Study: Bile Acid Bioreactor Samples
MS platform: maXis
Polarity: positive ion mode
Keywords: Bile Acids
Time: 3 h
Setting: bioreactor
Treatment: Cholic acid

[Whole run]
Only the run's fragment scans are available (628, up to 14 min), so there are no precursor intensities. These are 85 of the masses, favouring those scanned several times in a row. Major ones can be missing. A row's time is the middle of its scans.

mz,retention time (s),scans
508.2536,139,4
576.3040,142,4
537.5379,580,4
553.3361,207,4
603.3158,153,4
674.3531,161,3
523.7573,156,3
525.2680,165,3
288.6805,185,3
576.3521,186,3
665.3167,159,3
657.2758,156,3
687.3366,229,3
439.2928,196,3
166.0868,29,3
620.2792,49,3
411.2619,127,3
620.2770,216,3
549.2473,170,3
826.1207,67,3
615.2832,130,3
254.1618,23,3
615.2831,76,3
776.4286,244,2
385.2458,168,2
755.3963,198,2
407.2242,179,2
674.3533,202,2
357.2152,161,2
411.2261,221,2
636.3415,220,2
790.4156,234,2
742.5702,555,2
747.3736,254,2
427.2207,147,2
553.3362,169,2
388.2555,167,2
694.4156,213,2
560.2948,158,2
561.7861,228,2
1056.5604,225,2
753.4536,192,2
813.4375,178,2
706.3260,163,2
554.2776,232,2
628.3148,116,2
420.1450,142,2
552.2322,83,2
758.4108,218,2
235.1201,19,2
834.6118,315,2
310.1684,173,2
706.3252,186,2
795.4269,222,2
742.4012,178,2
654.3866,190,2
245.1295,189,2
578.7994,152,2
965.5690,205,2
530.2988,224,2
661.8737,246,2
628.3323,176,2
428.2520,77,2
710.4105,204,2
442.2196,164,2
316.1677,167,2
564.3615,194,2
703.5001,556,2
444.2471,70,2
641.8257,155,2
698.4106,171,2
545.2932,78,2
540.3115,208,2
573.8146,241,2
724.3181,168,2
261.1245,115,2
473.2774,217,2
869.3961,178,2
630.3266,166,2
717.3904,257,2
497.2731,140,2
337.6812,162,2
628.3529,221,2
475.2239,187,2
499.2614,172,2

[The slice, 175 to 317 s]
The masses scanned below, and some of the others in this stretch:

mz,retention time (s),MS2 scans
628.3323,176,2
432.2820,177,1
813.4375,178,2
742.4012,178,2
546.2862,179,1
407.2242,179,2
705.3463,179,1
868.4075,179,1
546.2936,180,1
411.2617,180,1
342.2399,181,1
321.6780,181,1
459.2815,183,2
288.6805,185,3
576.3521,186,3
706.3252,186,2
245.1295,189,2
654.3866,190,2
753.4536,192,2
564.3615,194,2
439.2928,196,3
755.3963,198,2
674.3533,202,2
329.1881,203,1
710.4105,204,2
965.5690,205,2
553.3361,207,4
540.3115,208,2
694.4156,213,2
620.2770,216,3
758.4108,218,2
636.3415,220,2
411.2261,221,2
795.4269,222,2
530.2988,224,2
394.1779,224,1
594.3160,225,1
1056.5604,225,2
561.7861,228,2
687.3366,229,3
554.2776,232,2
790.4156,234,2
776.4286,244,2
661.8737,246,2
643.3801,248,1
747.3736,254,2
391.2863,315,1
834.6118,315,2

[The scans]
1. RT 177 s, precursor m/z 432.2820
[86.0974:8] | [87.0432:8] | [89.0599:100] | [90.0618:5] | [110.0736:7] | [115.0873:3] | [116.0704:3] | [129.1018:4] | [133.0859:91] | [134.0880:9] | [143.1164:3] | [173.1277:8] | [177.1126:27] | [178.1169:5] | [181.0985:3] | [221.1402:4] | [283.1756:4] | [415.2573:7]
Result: [M+NH4]+ of C18H38O10, probably Nonaethylene glycol, OCCOCCOCCOCCOCCOCCOCCOCCOCCO. (p = 0.84). Class: Organooxygen compounds.
Annotated peaks:
87.0432 C4H7O2+
89.0599 C4H9O2+ from *CCOCCO
133.0859 C6H13O3+ from *CCOCCOCCO
177.1126 C8H17O4+ from *CCOCCOCCOCCO
221.1402 C10H21O5+ from *CCOCCOCCOCCOCCO
283.1756 C12H27O7+ from *OCCOCCOCCOCCOCCOCCO
415.2573 C18H39O10+ loss of NH3
Structure candidates for C18H38O10 [M+NH4]+, most likely first:
Nonaethylene glycol, OCCOCCOCCOCCOCCOCCOCCOCCOCCO (0.84)
not listed (0.16)

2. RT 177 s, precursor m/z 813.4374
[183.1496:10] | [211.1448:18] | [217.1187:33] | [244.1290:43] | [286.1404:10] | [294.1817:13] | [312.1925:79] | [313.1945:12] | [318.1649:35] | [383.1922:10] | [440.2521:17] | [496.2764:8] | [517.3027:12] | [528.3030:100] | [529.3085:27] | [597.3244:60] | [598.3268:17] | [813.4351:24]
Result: Likely formula C36H60N8O13 ([M+H]+, ion C36H61N8O13+). (p = 0.80).
Annotated peaks:
183.1496 C10H19N2O+
211.1448 C11H19N2O2+
813.4351 C36H61N8O13+ precursor

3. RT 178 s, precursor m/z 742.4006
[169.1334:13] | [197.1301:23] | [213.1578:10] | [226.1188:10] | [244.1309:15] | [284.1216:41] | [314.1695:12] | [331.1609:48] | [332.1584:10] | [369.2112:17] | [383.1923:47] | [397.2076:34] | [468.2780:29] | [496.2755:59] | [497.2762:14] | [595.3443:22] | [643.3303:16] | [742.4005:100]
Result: Tentatively CCC(C)C(NC(=O)C(CCC(=O)O)NC(=O)CNC(=O)C1CCCN1C(=O)C(N)C(C)C)C(=O)NC(C(=O)NC(CCC(=O)O)C(=O)O)C(C)C or a related isomer (C33H55N7O12, [M+H]+). (p = 0.51).
Annotated peaks:
169.1334 C9H17N2O+
226.1188 C10H16N3O3+
643.3303 C28H47N6O11+ loss of C5H9NO
742.4005 C33H56N7O12+ precursor
Structure candidates for C33H55N7O12 [M+H]+, most likely first:
CCC(C)C(NC(=O)C(CCC(=O)O)NC(=O)CNC(=O)C1CCCN1C(=O)C(N)C(C)C)C(=O)NC(C(=O)NC(CCC(=O)O)C(=O)O)C(C)C (0.29)
not listed (0.71)

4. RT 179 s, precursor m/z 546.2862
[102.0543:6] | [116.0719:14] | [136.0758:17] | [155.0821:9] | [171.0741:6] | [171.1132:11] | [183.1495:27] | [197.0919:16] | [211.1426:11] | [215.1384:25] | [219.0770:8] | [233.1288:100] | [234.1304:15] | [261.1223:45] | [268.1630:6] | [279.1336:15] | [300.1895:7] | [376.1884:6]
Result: Tentatively CC(N)C(=O)NC(C(=O)N1CCCC1C(=O)NC(Cc1ccc(O)cc1)C(=O)N1CCCC1C(=O)O)C(C)C or a related isomer (C27H39N5O7, [M+H]+). (p = 0.57). Class: Polypeptides. This scan alone may not settle the call.
Annotated peaks:
102.0543 C4H8NO2+
116.0719 C5H10NO2+
136.0758 C8H10NO+
155.0821 C7H11N2O2+
171.1132 C8H15N2O2+
183.1495 C10H19N2O+
197.0919 C9H13N2O3+
215.1384 C10H19N2O3+
219.0770 C11H11N2O3+
233.1288 C13H17N2O2+
279.1336 C14H19N2O4+

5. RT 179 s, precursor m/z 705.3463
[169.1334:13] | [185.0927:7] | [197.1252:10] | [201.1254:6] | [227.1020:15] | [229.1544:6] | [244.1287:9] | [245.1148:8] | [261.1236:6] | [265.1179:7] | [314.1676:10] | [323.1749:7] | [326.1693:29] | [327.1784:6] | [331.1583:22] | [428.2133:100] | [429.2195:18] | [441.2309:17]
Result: No formula scored well. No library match.

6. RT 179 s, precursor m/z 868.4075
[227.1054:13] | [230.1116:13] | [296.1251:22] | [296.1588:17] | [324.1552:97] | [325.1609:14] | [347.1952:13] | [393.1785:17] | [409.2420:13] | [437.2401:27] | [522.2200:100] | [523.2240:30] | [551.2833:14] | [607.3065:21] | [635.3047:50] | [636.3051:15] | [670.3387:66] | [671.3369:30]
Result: Ion formula probably C37H58N9O15+. (p = 0.79)

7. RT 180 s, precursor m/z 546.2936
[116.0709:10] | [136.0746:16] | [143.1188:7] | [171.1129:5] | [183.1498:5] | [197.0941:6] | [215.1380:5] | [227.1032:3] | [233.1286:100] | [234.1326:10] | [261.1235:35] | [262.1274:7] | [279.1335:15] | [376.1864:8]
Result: Tentatively CC(N)C(=O)NC(C(=O)N1CCCC1C(=O)NC(Cc1ccc(O)cc1)C(=O)N1CCCC1C(=O)O)C(C)C or a related isomer (C27H39N5O7, [M+H]+). (p = 0.62).
Annotated peaks:
116.0709 C5H10NO2+
136.0746 C8H10NO+
143.1188 C7H15N2O+
171.1129 C8H15N2O2+
183.1498 C10H19N2O+
215.1380 C10H19N2O3+
233.1286 C13H17N2O2+
261.1235 C14H17N2O3+
279.1335 C14H19N2O4+

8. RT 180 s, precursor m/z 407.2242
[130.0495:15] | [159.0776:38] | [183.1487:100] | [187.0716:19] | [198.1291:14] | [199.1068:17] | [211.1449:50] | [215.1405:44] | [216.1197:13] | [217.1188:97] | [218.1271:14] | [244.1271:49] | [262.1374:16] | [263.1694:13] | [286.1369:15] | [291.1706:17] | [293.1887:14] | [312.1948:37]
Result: Ion formula probably C18H32N4NaO5+. This ion alone may not settle the call. (p = 0.65).
Annotated peaks:
130.0495 C5H8NO3+
198.1291 C14H16N+
216.1197 C8H19NNaO4+
263.1694 C10H23N4O4+
293.1887 C16H25N2O3+

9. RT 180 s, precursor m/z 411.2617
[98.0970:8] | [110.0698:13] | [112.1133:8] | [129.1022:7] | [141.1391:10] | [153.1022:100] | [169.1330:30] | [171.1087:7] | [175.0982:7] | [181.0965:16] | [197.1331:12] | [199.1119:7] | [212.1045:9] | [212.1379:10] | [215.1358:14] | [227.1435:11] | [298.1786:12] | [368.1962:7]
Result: Small ions: 141.1391 C8H17N2+, 112.1133 C7H14N+, 98.0970 C6H12N+. No formula scored well. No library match.

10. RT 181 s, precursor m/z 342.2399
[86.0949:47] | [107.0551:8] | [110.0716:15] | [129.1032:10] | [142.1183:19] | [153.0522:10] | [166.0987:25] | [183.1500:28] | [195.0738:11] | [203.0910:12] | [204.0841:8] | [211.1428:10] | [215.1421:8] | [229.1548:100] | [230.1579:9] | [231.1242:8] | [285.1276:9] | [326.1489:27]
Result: Tentatively diprotin A, CCC(C)C(N)C(=O)N1CCCC1C(=O)NC(C(=O)O)C(C)CC or a related isomer (C17H31N3O4, [M+H]+). (p = 0.58).
Annotated peaks:
86.0949 C5H12N+
110.0716 C5H8N3+
129.1032 C6H13N2O+
183.1500 C10H19N2O+
211.1428 C11H19N2O2+
215.1421 C15H19O+
229.1548 C11H21N2O3+
Structure candidates for C17H31N3O4 [M+H]+, most likely first:
diprotin A, CCC(C)C(N)C(=O)N1CCCC1C(=O)NC(C(=O)O)C(C)CC (0.22)
Leu-Pro-Ile, CCC(C)C(NC(=O)C1CCCN1C(=O)C(N)CC(C)C)C(=O)O (0.03)
not listed (0.75)

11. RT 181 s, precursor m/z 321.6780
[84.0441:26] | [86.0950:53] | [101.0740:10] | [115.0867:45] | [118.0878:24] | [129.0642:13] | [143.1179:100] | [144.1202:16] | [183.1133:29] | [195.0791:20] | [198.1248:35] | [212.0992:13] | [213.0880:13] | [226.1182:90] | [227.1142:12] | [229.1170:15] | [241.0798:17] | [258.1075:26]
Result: Small ions: 118.0878 C5H12NO2+, 115.0867 C5H11N2O+, 86.0950 C5H12N+. Commonly read as 86.0950 (leucine or isoleucine immonium), though other structures fit. No formula scored well. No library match.

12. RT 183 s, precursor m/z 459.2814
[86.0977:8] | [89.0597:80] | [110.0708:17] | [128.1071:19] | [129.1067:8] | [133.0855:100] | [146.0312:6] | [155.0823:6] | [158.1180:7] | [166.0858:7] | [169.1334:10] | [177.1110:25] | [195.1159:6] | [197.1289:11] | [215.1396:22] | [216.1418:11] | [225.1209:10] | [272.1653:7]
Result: [M+H]+ of C20H42O11, probably decaethylene glycol, OCCOCCOCCOCCOCCOCCOCCOCCOCCOCCO. This scan alone may not settle the call. (p = 0.77).
Annotated peaks:
89.0597 C4H9O2+ from *CCOCCO
133.0855 C6H13O3+ from *CCOCCOCCO
177.1110 C8H17O4+ from *CCOCCOCCOCCO
195.1159 C15H15+
Structure candidates for C20H42O11 [M+H]+, most likely first:
decaethylene glycol, OCCOCCOCCOCCOCCOCCOCCOCCOCCOCCO (0.77)
not listed (0.23)

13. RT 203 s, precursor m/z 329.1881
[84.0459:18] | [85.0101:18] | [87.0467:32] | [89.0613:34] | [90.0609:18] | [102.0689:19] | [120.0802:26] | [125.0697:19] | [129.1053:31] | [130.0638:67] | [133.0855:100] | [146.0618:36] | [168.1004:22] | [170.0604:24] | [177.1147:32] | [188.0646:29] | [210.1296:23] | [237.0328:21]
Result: Small ions: 89.0613 C4H9O2+, 84.0459 C4H6NO+. Commonly read as 89.0613 (polyethylene glycol unit), 84.0459 (glutamate or glutamine fragment), though other structures fit. No formula scored well. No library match.

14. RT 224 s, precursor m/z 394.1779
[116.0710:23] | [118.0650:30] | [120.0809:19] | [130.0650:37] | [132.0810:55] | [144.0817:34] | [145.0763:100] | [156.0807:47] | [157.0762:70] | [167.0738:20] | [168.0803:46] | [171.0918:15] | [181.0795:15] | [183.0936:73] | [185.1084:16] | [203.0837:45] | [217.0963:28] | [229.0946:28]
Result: Small ions: 116.0710 C5H10NO2+. Formula candidates: C22H24N3O4+ 0.14; C20H29NO5P+ 0.10. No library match.

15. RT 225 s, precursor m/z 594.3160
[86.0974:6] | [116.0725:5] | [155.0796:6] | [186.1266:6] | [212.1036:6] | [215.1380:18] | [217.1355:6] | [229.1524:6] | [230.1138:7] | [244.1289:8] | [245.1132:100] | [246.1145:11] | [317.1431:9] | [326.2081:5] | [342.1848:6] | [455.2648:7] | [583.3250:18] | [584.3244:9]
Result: Small ions: 116.0725 C5H10NO2+, 86.0974 C5H12N+. No formula scored well. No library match.

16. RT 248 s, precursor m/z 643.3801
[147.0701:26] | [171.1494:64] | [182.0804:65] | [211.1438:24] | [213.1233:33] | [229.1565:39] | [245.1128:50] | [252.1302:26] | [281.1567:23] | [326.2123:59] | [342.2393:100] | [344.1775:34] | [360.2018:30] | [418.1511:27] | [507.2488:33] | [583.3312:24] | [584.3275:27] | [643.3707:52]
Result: Formula candidates: C32H55N2O11+ 0.24. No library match.

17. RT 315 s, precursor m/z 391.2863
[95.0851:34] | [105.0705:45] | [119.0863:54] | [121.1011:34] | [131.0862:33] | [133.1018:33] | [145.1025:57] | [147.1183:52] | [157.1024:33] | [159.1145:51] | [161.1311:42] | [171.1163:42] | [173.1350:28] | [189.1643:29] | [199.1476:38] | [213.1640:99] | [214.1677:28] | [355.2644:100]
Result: Ion formula C24H39O4+; adduct and structure open. This scan alone may not settle the call. (p = 0.98).
Annotated peaks:
95.0851 C7H11+
105.0705 C8H9+
119.0863 C9H11+
121.1011 C9H13+
131.0862 C10H11+
133.1018 C10H13+
145.1025 C11H13+
147.1183 C11H15+
157.1024 C12H13+
161.1311 C12H17+
171.1163 C13H15+
189.1643 C14H21+
199.1476 C15H19+
213.1640 C16H21+
355.2644 C24H35O2+ loss of 2 H2O

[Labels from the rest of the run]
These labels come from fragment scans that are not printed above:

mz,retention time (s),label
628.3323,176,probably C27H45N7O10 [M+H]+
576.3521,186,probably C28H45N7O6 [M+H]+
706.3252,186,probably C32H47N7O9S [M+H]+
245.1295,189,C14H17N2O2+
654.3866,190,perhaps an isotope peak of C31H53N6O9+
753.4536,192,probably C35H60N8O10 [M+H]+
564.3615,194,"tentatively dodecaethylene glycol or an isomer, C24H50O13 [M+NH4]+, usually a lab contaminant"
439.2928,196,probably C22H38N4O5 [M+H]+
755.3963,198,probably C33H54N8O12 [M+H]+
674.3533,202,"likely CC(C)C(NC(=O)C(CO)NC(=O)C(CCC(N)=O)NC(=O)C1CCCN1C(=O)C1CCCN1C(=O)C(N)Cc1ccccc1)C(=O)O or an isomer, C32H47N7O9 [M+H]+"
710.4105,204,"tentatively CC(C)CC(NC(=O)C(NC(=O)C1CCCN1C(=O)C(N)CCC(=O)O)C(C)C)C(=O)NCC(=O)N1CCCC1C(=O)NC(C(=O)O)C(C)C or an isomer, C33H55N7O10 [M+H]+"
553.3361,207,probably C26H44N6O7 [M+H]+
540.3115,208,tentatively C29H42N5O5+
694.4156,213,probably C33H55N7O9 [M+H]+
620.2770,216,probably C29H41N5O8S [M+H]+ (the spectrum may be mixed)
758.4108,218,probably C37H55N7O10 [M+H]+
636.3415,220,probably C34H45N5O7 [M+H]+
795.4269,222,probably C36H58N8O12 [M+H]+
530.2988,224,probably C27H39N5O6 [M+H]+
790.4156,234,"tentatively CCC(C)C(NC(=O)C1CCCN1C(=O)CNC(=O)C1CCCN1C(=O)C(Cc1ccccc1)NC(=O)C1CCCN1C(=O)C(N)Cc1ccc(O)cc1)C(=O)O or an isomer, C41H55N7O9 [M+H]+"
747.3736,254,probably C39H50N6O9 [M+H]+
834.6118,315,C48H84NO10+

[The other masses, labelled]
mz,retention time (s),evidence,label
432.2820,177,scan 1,"likely Nonaethylene glycol, C18H38O10 [M+NH4]+, usually a lab contaminant"
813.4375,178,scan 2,probably C36H60N8O13 [M+H]+
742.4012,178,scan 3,"tentatively CCC(C)C(NC(=O)C(CCC(=O)O)NC(=O)CNC(=O)C1CCCN1C(=O)C(N)C(C)C)C(=O)NC(C(=O)NC(CCC(=O)O)C(=O)O)C(C)C or an isomer, C33H55N7O12 [M+H]+"
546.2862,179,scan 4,"tentatively CC(N)C(=O)NC(C(=O)N1CCCC1C(=O)NC(Cc1ccc(O)cc1)C(=O)N1CCCC1C(=O)O)C(C)C or an isomer, C27H39N5O7 [M+H]+"
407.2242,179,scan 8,tentatively C18H32N4NaO5+
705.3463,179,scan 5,no label
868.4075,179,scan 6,tentatively C37H58N9O15+
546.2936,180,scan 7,"tentatively CC(N)C(=O)NC(C(=O)N1CCCC1C(=O)NC(Cc1ccc(O)cc1)C(=O)N1CCCC1C(=O)O)C(C)C or an isomer, C27H39N5O7 [M+H]+"
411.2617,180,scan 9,no label
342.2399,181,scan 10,"tentatively diprotin A or an isomer, C17H31N3O4 [M+H]+"
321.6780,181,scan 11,no label
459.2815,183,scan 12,"likely decaethylene glycol, C20H42O11 [M+H]+, usually a lab contaminant"
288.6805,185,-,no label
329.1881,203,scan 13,no label
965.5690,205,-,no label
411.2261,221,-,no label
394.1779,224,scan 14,no label
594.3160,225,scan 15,no label
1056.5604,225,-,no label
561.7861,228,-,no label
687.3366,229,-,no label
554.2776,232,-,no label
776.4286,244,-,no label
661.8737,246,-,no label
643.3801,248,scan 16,no label
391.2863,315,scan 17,probably C24H39O4+